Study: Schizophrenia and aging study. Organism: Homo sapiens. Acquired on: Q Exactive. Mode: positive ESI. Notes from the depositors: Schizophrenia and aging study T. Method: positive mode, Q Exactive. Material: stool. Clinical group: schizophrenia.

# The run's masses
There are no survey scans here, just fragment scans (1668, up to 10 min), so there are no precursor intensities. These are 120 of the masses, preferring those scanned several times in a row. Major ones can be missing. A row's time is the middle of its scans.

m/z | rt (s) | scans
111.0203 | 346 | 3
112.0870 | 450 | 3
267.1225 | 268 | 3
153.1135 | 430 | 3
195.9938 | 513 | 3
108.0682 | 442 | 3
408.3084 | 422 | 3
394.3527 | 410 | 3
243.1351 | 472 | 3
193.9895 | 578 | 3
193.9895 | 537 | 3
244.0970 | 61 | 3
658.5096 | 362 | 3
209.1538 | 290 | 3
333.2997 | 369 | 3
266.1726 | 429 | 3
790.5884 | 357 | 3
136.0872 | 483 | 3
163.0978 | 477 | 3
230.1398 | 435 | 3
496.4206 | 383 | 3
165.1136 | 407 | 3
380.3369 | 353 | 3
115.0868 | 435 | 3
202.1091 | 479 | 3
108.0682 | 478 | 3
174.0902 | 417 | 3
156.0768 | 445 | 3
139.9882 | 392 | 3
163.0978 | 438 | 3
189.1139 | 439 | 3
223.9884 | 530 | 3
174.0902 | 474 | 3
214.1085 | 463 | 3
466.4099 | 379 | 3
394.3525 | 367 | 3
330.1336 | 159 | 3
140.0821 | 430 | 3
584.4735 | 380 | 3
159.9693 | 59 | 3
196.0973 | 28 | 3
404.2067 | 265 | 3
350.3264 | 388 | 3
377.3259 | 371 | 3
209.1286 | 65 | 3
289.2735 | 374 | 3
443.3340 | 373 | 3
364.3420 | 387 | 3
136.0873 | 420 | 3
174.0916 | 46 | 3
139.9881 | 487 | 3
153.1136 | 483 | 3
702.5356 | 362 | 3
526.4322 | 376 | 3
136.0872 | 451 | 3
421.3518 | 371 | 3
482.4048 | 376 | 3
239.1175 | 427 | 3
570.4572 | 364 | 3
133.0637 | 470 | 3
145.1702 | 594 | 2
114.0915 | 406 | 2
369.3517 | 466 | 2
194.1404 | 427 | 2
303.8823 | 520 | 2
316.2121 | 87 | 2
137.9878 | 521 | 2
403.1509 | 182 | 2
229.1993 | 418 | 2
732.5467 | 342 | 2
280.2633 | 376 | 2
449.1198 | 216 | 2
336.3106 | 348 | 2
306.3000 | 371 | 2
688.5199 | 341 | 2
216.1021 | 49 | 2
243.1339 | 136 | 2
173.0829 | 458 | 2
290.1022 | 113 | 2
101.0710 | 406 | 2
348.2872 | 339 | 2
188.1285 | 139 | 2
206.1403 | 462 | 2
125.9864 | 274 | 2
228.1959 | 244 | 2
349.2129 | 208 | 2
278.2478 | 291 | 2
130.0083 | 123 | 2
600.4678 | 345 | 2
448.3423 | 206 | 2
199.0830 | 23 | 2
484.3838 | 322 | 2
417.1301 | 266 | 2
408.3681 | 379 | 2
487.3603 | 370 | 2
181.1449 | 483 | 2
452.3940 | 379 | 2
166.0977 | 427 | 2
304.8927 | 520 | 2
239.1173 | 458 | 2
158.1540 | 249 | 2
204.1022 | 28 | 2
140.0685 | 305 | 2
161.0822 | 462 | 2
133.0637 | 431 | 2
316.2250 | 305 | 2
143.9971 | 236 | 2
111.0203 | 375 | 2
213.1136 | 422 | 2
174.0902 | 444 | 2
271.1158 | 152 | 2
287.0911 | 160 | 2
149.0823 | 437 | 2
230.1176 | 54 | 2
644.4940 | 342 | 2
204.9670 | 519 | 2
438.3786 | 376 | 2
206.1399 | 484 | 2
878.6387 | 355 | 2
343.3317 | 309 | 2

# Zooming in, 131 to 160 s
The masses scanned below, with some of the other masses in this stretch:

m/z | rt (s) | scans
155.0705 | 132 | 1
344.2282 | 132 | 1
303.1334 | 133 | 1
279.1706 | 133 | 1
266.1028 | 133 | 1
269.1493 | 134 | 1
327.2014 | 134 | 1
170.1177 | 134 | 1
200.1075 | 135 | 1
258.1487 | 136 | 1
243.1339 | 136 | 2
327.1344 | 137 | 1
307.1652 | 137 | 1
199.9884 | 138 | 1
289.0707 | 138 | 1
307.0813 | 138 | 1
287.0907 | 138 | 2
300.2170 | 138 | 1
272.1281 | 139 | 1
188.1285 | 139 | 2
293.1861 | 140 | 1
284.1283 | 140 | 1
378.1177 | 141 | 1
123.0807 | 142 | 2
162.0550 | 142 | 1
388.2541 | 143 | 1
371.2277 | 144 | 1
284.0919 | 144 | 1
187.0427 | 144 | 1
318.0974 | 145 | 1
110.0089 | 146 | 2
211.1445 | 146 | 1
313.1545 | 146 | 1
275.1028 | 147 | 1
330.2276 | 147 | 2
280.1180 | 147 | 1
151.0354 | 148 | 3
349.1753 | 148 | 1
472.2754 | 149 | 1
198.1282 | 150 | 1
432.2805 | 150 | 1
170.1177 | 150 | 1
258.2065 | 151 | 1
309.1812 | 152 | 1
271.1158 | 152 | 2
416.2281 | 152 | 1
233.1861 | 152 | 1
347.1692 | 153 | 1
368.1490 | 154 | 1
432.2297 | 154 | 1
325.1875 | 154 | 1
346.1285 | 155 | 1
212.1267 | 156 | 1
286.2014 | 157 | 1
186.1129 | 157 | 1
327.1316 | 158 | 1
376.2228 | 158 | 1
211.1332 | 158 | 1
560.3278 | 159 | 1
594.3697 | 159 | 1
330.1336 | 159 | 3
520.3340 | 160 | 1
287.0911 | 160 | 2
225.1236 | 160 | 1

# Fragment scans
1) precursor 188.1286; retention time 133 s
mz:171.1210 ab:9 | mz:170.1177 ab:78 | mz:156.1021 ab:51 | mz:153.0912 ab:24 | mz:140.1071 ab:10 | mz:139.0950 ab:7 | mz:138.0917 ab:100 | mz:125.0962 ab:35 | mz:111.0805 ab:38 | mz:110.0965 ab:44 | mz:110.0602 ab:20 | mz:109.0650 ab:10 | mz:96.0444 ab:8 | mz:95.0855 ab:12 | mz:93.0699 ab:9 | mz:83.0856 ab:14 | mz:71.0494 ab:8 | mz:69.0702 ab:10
Likely formula C9H17NO3 ([M+H]+, ion C9H18NO3+).
Fragment ions:
  170.1177 C9H16NO2+ (loss of H2O)
  156.1021 C8H14NO2+ (loss of CH4O)
  153.0912 C9H13O2+ (loss of H2O + NH3)
  140.1071 C8H14NO+ (loss of CH4O2)
  138.0917 C8H12NO+
  125.0962 C8H13O+ (loss of CH5NO2)
  111.0805 C7H11O+ (loss of C2H7NO2)
  110.0965 C7H12N+ (loss of C2H6O3)
  110.0602 C6H8NO+
  109.0650 C7H9O+
  96.0444 C5H6NO+
  95.0855 C7H11+ (loss of C2H7NO3)
  93.0699 C7H9+
  83.0856 C6H11+ (loss of C3H7NO3)
  71.0494 C4H7O+ (loss of C5H11NO2)
  69.0702 C5H9+ (loss of C4H9NO3)

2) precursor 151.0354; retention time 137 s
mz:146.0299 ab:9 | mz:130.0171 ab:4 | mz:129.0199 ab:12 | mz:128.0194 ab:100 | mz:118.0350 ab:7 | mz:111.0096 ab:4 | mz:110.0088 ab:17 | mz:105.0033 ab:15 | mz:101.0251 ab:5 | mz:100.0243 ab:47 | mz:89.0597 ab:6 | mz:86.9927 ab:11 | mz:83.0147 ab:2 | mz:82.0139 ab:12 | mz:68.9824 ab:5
Reads as magnesium adduct ion (MgC5H7N2O2+).

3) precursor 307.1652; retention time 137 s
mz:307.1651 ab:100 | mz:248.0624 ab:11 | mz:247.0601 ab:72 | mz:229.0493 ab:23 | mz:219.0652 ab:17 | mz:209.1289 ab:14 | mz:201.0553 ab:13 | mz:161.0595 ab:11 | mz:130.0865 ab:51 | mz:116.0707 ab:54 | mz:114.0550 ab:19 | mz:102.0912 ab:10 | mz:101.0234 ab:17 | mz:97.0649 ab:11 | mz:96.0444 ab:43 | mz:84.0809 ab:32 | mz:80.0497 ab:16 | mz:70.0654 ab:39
Composition C16H23N2O4+; not identified further. A better scan would help confirm this.
Fragment ions:
  307.1651 precursor
  219.0652 C12H11O4+ (loss of C4H12N2)
  209.1289 C11H17N2O2+ (loss of C5H6O2)
  161.0595 C10H9O2+ (loss of C6H14N2O2)
  130.0865 C6H12NO2+ (loss of C10H11NO2)
  116.0707 C5H10NO2+ (loss of C11H13NO2)
  114.0550 C5H8NO2+ (loss of C11H15NO2)
  102.0912 C5H12NO+
  101.0234 C4H5O3+
  97.0649 C6H9O+
  96.0444 C5H6NO+
  84.0809 C5H10N+
  80.0497 C5H6N+
  70.0654 C4H8N+

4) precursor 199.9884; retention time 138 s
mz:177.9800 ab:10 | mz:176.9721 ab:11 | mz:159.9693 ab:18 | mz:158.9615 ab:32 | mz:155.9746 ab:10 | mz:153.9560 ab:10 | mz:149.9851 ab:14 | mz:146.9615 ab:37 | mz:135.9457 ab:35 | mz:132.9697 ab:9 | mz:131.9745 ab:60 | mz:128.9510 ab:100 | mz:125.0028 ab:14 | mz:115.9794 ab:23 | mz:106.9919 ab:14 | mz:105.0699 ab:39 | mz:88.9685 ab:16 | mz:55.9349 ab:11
Likely inorganic or metal-containing ion.

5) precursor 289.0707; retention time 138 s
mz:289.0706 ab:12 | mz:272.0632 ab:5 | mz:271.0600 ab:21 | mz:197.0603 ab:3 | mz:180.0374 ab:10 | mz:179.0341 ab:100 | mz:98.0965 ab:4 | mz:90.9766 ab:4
Likely formula C15H12O6 ([M+H]+, ion C15H13O6+).
Fragment ions:
  289.0706 precursor
  271.0600 C15H11O5+ (loss of H2O)
  179.0341 C9H7O4+ (loss of C6H6O2)

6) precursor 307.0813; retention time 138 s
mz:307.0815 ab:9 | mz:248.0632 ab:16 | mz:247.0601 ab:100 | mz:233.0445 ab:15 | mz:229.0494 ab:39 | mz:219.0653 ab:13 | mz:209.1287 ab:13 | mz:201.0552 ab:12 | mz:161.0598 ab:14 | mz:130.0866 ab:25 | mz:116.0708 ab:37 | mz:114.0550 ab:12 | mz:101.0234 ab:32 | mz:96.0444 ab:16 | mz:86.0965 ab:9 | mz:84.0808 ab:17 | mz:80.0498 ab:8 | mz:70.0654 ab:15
Neutral losses: C2H4O2 to 247.0601. Fragments with one fitting formula: 130.0866 C6H12NO2+, 116.0708 C5H10NO2+, 114.0550 C5H8NO2+, 101.0234 C4H5O3+, 96.0444 C5H6NO+, 86.0965 C5H12N+, 84.0808 C5H10N+, 80.0498 C5H6N+, 70.0654 C4H8N+. Often a marker: 84.0808 (lysine or pipecolate immonium), 70.0654 (proline immonium); isomers are possible. Candidate ion formulas, none certain: C12H17N2NaO4P+, score 0.09.

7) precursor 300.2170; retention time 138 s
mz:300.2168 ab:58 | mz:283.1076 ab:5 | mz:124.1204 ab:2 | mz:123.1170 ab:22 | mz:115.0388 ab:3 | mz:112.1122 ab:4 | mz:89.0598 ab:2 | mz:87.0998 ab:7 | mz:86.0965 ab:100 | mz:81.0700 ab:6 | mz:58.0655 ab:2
Likely formula C16H29NO4 ([M+H]+, ion C16H30NO4+).
Fragment ions:
  300.2168 precursor
  123.1170 C9H15+ (loss of C7H15NO4)
  112.1122 C7H14N+ (loss of C9H16O4)
  86.0965 C5H12N+
  81.0700 C6H9+
Chance of each structure for C16H29NO4 [M+H]+:
  CCN1C(C)(C)CC(OC(=O)CCC(=O)OC)CC1(C)C, p=0.31
  CCN1C(C)(C)CC(OC(=O)CCCC(=O)O)CC1(C)C (in silico), p=0.10
  other, p=0.59

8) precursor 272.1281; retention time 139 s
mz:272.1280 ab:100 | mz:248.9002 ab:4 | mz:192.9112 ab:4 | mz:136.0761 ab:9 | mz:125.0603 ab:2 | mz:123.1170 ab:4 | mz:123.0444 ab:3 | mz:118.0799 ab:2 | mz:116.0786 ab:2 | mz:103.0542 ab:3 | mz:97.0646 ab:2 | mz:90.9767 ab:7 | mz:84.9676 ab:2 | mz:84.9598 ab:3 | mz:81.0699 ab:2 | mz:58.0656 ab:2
Likely formula C16H17NO3 ([M+H]+, ion C16H18NO3+).

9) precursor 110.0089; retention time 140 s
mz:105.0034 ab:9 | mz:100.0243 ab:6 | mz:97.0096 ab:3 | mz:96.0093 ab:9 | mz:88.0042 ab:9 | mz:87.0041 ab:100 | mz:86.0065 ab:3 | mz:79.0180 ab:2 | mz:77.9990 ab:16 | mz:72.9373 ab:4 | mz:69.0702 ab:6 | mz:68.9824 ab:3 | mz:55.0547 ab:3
Reads as magnesium adduct ion (MgC3H4NO2+).

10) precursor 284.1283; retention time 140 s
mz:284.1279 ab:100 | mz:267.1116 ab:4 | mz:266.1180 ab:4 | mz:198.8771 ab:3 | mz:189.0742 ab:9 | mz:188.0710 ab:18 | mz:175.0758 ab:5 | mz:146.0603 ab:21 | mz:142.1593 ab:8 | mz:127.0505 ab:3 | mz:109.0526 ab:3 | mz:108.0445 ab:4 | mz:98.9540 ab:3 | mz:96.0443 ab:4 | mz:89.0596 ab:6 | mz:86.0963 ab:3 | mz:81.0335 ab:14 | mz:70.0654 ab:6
Likely formula C17H17NO3 ([M+H]+, ion C17H18NO3+).
Fragment ions:
  284.1279 precursor
  266.1180 C17H16NO2+ (loss of H2O)
  188.0710 C11H10NO2+ (loss of C6H8O)
  175.0758 C11H11O2+ (loss of C6H7NO)
  146.0603 C9H8NO+ (loss of C8H10O2)
  109.0526 C6H7NO+•
  108.0445 C6H6NO+ (loss of C11H12O2)
  96.0443 C5H6NO+ (loss of C12H12O2)
  86.0963 C5H12N+ (loss of C12H6O3)
  81.0335 C5H5O+
  70.0654 C4H8N+

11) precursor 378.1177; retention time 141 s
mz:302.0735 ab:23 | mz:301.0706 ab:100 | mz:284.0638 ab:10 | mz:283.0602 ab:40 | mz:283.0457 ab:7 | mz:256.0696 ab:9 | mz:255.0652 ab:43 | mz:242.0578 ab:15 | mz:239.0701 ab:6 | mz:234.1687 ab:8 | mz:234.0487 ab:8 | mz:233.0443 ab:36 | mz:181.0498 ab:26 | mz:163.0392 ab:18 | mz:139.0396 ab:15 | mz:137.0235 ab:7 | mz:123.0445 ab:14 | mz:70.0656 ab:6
Likely formula C18H16O8 ([M+NH4]+, ion C18H20NO8+).
Fragment ions:
  301.0706 C16H13O6+ (loss of C2H7NO2)
  283.0602 C16H11O5+
  283.0457 C12H11O8+ (loss of C6H9N)
  255.0652 C15H11O4+ (loss of C3H9NO4)
  242.0578 C14H10O4+•
  239.0701 C15H11O3+ (loss of C3H9NO5)
  233.0443 C12H9O5+ (loss of C6H11NO3)
  181.0498 C9H9O4+ (loss of C9H11NO4)
  163.0392 C9H7O3+
  139.0396 C7H7O3+
  137.0235 C7H5O3+
  123.0445 C7H7O2+

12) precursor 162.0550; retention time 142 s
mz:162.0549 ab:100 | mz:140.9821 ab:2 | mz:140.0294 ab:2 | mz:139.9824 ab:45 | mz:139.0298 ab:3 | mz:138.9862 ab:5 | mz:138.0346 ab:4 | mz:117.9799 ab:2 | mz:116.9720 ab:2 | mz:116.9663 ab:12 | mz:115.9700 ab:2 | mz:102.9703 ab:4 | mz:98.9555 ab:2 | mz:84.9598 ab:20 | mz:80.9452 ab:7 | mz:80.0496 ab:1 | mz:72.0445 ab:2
Reads as magnesium adduct ion (MgC3H12N3OS+).

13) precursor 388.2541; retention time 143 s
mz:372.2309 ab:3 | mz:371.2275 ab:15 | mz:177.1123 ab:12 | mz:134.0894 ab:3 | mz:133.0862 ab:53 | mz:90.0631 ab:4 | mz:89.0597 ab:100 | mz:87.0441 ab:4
[M+NH4]+ of C16H34O9, probably Octaethylene glycol, OCCOCCOCCOCCOCCOCCOCCOCCO. Likely class: Organooxygen compounds.
Fragment ions:
  371.2275 C16H35O9+ (loss of NH3)
  177.1123 C8H17O4+ (*CCOCCOCCOCCO)
  133.0862 C6H13O3+ (*CCOCCOCCO)
  89.0597 C4H9O2+ (*CCOCCO)
  87.0441 C4H7O2+
Chance of each structure for C16H34O9 [M+NH4]+:
  Octaethylene glycol, OCCOCCOCCOCCOCCOCCOCCOCCO, p=0.90
  other, p=0.10

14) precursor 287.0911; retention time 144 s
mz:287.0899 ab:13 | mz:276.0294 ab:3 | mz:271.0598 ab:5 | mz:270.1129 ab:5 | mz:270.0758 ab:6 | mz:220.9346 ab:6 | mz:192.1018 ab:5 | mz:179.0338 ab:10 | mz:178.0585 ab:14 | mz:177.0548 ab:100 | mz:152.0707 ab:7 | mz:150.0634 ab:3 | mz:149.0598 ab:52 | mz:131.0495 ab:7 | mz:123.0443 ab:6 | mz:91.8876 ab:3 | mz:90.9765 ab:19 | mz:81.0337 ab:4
Likely formula C16H14O5 ([M+H]+, ion C16H15O5+). A better scan would help confirm this.
Fragment ions:
  287.0899 precursor
  271.0598 C15H11O5+ (loss of CH4)
  179.0338 C9H7O4+ (loss of C7H8O)
  177.0548 C10H9O3+ (loss of C6H6O2)
  149.0598 C9H9O2+ (loss of C7H6O3)
  131.0495 C9H7O+ (loss of C7H8O4)
  123.0443 C7H7O2+ (loss of C9H8O3)
  81.0337 C5H5O+

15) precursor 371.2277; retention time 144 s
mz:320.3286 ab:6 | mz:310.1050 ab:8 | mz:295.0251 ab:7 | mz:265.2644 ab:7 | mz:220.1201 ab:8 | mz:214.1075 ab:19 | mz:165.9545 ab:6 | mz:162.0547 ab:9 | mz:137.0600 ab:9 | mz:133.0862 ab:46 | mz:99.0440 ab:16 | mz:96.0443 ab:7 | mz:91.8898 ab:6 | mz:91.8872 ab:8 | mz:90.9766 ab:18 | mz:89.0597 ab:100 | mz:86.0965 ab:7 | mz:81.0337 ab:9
Elutes with scan 13, and the two masses fit one molecule, C16H34O9, as [M+NH4]+ there and [M+H]+ here. [M+H]+ of C16H34O9, probably Octaethylene glycol, OCCOCCOCCOCCOCCOCCOCCOCCO. Likely class: Organooxygen compounds. A better scan would help confirm this.
Fragment ions:
  137.0600 C8H9O2+
  133.0862 C6H13O3+ (*CCOCCOCCO)
  99.0440 C5H7O2+
  89.0597 C4H9O2+ (*CCOCCO)
  81.0337 C5H5O+
Chance of each structure for C16H34O9 [M+H]+:
  Octaethylene glycol, OCCOCCOCCOCCOCCOCCOCCOCCO, p=0.75
  other, p=0.25

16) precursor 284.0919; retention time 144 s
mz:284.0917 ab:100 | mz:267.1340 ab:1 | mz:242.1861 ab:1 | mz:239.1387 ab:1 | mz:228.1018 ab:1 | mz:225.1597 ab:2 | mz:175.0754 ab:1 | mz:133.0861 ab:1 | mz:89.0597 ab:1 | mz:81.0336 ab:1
Best ion formula, uncertain: C16H14NO4+. Another ion of the same compound would help confirm this.

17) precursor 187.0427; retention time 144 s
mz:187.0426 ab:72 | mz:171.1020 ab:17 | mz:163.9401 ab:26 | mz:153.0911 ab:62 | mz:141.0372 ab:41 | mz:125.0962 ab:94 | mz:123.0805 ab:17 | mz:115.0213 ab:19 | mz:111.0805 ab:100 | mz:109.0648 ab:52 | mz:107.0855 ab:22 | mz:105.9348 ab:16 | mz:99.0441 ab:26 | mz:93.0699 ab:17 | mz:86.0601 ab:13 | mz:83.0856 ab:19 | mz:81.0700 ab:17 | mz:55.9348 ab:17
Neutral losses: CH2O2 to 141.0372, SO3 to 107.0855. Fragments with one fitting formula: 123.0805 C8H11O+, 111.0805 C7H11O+, 109.0648 C7H9O+, 107.0855 C8H11+, 99.0441 C5H7O2+, 93.0699 C7H9+, 83.0856 C6H11+, 81.0700 C6H9+.

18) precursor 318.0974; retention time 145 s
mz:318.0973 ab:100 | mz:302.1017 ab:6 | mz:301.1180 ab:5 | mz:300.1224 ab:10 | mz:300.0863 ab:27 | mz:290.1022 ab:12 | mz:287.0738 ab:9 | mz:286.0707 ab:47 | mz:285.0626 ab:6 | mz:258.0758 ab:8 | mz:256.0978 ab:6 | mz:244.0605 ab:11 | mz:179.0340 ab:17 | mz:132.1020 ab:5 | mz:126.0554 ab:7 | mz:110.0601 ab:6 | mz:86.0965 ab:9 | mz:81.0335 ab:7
Likely formula C16H15NO6 ([M+H]+, ion C16H16NO6+).
Fragment ions:
  318.0973 precursor
  300.0863 C16H14NO5+ (loss of H2O)
  290.1022 C15H16NO5+ (loss of CO)
  286.0707 C15H12NO5+ (loss of CH4O)
  285.0626 C15H11NO5+•
  258.0758 C14H12NO4+ (loss of C2H4O2)
  256.0978 C15H14NO3+ (loss of CH2O3)
  244.0605 C13H10NO4+ (loss of C3H6O2)
  179.0340 C9H7O4+ (loss of C7H9NO2)
  126.0554 C6H8NO2+ (loss of C10H8O4)
  110.0601 C6H8NO+
  81.0335 C5H5O+

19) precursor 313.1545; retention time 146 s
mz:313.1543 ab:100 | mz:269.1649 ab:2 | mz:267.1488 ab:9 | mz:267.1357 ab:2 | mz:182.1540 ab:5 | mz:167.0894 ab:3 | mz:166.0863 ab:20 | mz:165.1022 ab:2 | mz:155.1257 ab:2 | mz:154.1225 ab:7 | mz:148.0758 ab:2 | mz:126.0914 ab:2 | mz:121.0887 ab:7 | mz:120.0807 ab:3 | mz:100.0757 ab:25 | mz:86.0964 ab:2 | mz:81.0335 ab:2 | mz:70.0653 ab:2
Likely formula C18H20N2O3 ([M+H]+, ion C18H21N2O3+). Likely class: Carboxylic acids and derivatives.
Fragment ions:
  313.1543 precursor
  269.1649 C17H21N2O+ (loss of CO2)
  267.1488 C17H19N2O+ (loss of CH2O2)
  166.0863 C9H12NO2+ (loss of C9H9NO)
  165.1022 C9H13N2O+ (loss of C9H8O2)
  154.1225 C9H16NO+ (loss of C9H5NO2)
  148.0758 C9H10NO+ (loss of C9H11NO2)
  126.0914 C7H12NO+ (loss of C11H9NO2)
  121.0887 C8H11N+•
  120.0807 C8H10N+ (loss of C10H11NO3)
  100.0757 C5H10NO+
  86.0964 C5H12N+
  81.0335 C5H5O+
  70.0653 C4H8N+
Chance of each structure for C18H20N2O3 [M+H]+:
  CC(C)(C(=O)NC(Cc1ccccc1)C(=O)O)c1cccnc1 (in silico), p=0.08
  Phe-Phe, NC(Cc1ccccc1)C(=O)NC(Cc1ccccc1)C(=O)O, p=0.06
  other, p=0.86

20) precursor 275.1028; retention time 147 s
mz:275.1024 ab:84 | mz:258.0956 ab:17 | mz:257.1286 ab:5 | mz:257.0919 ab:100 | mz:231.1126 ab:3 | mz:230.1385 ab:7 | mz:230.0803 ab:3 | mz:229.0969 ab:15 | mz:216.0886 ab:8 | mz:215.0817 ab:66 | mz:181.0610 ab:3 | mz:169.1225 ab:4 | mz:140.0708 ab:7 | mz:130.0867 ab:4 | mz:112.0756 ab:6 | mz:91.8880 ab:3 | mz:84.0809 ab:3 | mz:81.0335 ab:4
Likely formula C14H14N2O4 ([M+H]+, ion C14H15N2O4+).
Fragment ions:
  275.1024 precursor
  257.0919 C14H13N2O3+ (loss of H2O)
  229.0969 C13H13N2O2+ (loss of CH2O2)
  215.0817 C12H11N2O2+ (loss of C2H4O2)
  140.0708 C7H10NO2+ (loss of C7H5NO2)
  112.0756 C6H10NO+ (loss of C8H5NO3)
  81.0335 C5H5O+ (loss of C9H10N2O3)

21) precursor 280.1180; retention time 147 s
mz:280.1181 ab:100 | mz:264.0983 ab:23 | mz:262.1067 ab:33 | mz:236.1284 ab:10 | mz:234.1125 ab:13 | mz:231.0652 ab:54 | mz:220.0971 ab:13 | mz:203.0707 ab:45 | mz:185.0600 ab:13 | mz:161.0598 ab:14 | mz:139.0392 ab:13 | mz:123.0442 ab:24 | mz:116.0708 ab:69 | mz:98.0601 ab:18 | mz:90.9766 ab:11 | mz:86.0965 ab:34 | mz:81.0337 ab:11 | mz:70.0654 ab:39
Composition C14H18NO5+; not identified further.
Fragment ions:
  280.1181 precursor
  262.1067 C14H16NO4+ (loss of H2O)
  236.1284 C13H18NO3+ (loss of CO2)
  234.1125 C13H16NO3+ (loss of CH2O2)
  231.0652 C13H11O4+
  220.0971 C12H14NO3+ (loss of C2H4O2)
  203.0707 C12H11O3+ (loss of C2H7NO2)
  185.0600 C12H9O2+
  161.0598 C10H9O2+ (loss of C4H9NO3)
  139.0392 C7H7O3+ (loss of C7H11NO2)
  123.0442 C7H7O2+ (loss of C7H11NO3)
  116.0708 C5H10NO2+ (loss of C9H8O3)
  98.0601 C5H8NO+ (loss of C9H10O4)
  86.0965 C5H12N+ (loss of C9H6O5)
  81.0337 C5H5O+ (loss of C9H13NO4)
  70.0654 C4H8N+

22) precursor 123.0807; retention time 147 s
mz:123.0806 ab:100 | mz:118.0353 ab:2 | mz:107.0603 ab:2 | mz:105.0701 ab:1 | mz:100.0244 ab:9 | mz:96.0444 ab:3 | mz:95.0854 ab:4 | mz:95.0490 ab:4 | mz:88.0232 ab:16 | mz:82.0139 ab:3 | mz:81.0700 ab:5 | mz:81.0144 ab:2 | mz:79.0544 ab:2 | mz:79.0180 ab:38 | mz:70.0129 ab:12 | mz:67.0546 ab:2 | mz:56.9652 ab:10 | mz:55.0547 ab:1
Likely formula C8H10O ([M+H]+, ion C8H11O+).
Fragment ions:
  123.0806 precursor
  95.0854 C7H11+ (loss of CO)
  95.0490 C6H7O+ (loss of C2H4)
  81.0700 C6H9+ (loss of C2H2O)
  79.0544 C6H7+ (loss of C2H4O)
  79.0180 C5H3O+ (loss of C3H8)
  67.0546 C5H7+ (loss of C3H4O)

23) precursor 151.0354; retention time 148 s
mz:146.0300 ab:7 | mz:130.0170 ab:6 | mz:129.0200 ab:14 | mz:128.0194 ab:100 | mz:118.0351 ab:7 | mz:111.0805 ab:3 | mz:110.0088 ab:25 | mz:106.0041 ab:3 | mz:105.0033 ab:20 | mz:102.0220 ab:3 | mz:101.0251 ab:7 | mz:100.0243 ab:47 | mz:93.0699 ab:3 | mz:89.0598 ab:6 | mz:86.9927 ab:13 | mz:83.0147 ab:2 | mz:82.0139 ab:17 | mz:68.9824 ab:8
Reads as magnesium adduct ion (MgC5H7N2O2+).

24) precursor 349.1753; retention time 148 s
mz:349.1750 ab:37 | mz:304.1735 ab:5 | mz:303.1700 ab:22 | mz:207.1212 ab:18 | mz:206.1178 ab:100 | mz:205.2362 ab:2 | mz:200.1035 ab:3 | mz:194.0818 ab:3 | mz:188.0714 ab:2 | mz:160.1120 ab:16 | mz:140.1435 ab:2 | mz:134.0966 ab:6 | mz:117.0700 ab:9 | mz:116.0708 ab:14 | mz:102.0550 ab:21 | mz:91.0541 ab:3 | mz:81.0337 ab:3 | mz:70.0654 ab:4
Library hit: Enalaprilat; C18H24N2O5; [M+H]+; CC(NC(CCc1ccccc1)C(=O)O)C(=O)N1CCCC1C(=O)O. (Carboxylic acids and derivatives).
Fragment ions:
  349.1750 precursor
  303.1700 C17H23N2O3+ (loss of CH2O2)
  206.1178 C12H16NO2+ (*C(C)NC(CCc1ccccc1)C(=O)O)
  160.1120 C11H14N+ (loss of C7H11NO5)
  134.0966 C9H12N+
  117.0700 C9H9+
  116.0708 C5H10NO2+ (*N1CCCC1C(=O)O)
  102.0550 C4H8NO2+
  91.0541 C7H7+ benzyl/tropylium

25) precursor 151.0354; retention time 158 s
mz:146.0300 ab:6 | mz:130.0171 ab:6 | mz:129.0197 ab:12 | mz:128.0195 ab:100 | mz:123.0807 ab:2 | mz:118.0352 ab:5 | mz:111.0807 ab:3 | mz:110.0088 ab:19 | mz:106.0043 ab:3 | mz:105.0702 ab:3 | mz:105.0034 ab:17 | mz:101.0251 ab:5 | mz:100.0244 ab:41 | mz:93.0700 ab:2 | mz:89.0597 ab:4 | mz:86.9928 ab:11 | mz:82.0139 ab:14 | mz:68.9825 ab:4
Reads as magnesium adduct ion (MgC5H7N2O2+).

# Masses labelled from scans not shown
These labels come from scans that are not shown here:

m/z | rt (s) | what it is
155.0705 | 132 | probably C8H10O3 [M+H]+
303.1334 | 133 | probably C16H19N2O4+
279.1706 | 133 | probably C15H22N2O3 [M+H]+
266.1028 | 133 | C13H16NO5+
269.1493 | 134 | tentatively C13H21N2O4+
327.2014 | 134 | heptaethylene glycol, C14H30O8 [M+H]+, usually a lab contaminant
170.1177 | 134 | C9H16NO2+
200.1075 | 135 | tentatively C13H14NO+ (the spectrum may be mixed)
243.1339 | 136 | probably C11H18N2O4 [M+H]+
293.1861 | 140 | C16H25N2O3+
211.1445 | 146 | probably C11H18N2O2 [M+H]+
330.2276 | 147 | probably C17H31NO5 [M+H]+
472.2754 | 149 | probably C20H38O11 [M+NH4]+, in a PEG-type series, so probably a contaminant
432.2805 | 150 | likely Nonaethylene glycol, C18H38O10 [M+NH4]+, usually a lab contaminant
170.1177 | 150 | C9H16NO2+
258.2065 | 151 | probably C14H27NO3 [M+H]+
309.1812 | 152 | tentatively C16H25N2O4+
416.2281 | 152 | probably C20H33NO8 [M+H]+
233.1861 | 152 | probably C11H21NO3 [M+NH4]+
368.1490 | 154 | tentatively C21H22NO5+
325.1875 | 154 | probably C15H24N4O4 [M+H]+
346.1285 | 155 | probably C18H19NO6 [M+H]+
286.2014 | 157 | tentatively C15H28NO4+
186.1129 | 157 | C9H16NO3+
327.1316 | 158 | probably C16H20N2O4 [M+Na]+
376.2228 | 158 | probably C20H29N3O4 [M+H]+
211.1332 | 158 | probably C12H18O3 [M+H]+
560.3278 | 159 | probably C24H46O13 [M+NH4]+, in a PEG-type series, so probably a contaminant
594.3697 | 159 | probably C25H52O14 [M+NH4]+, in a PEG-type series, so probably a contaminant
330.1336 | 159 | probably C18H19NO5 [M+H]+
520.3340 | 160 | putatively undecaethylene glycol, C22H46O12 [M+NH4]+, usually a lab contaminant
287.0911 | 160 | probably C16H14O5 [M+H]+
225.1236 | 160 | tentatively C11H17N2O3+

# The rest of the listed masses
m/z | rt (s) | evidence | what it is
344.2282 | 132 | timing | probably [M+NH4]+ of the molecule that gives 327.2014 (heptaethylene glycol), usually a lab contaminant
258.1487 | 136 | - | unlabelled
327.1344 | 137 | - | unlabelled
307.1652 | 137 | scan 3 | probably C16H23N2O4+
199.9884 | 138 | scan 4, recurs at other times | probably an inorganic or metal-containing ion (perhaps background, or a peak's tail)
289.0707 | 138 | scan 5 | probably C15H12O6 [M+H]+
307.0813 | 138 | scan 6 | unlabelled
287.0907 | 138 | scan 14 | probably C16H14O5 [M+H]+
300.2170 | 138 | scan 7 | probably C16H29NO4 [M+H]+
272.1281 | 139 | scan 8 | probably C16H17NO3 [M+H]+
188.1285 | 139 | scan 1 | probably C9H17NO3 [M+H]+
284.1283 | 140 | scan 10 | probably C17H17NO3 [M+H]+
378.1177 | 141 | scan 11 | probably C18H16O8 [M+NH4]+
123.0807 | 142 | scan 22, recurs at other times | probably C8H10O [M+H]+ (perhaps background, or a peak's tail)
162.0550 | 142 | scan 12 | probably a magnesium adduct ion
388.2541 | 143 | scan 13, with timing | probably [M+NH4]+ of the molecule that gives 371.2277 (likely Octaethylene glycol), usually a lab contaminant
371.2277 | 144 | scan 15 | likely Octaethylene glycol, C16H34O9 [M+H]+, usually a lab contaminant
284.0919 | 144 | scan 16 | tentatively C16H14NO4+
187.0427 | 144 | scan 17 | unlabelled
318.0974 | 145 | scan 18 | probably C16H15NO6 [M+H]+
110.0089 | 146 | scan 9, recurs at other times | probably a magnesium adduct ion (perhaps background, or a peak's tail)
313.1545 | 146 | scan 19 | probably C18H20N2O3 [M+H]+
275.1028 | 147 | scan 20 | probably C14H14N2O4 [M+H]+
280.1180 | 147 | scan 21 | C14H18NO5+
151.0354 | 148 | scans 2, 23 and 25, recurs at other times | probably a magnesium adduct ion (perhaps background, or a peak's tail)
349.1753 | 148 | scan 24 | putatively Enalaprilat, C18H24N2O5 [M+H]+
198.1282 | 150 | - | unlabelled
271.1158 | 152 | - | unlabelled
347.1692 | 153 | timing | probably [M+Na]+ of the molecule that gives 325.1875 (C15H24N4O4)
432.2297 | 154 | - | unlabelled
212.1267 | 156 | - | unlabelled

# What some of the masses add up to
- At 134 s, 2 masses probably come from one molecule, heptaethylene glycol (C14H30O8), usually a lab contaminant: 327.2014 [M+H]+ and 344.2282 [M+NH4]+.
- At 144 s, 2 masses probably come from one molecule, likely Octaethylene glycol (C16H34O9), usually a lab contaminant: 371.2277 [M+H]+ and 388.2541 [M+NH4]+.
- At 154 s, 2 masses probably come from one molecule, C15H24N4O4: 325.1875 [M+H]+ and 347.1692 [M+Na]+.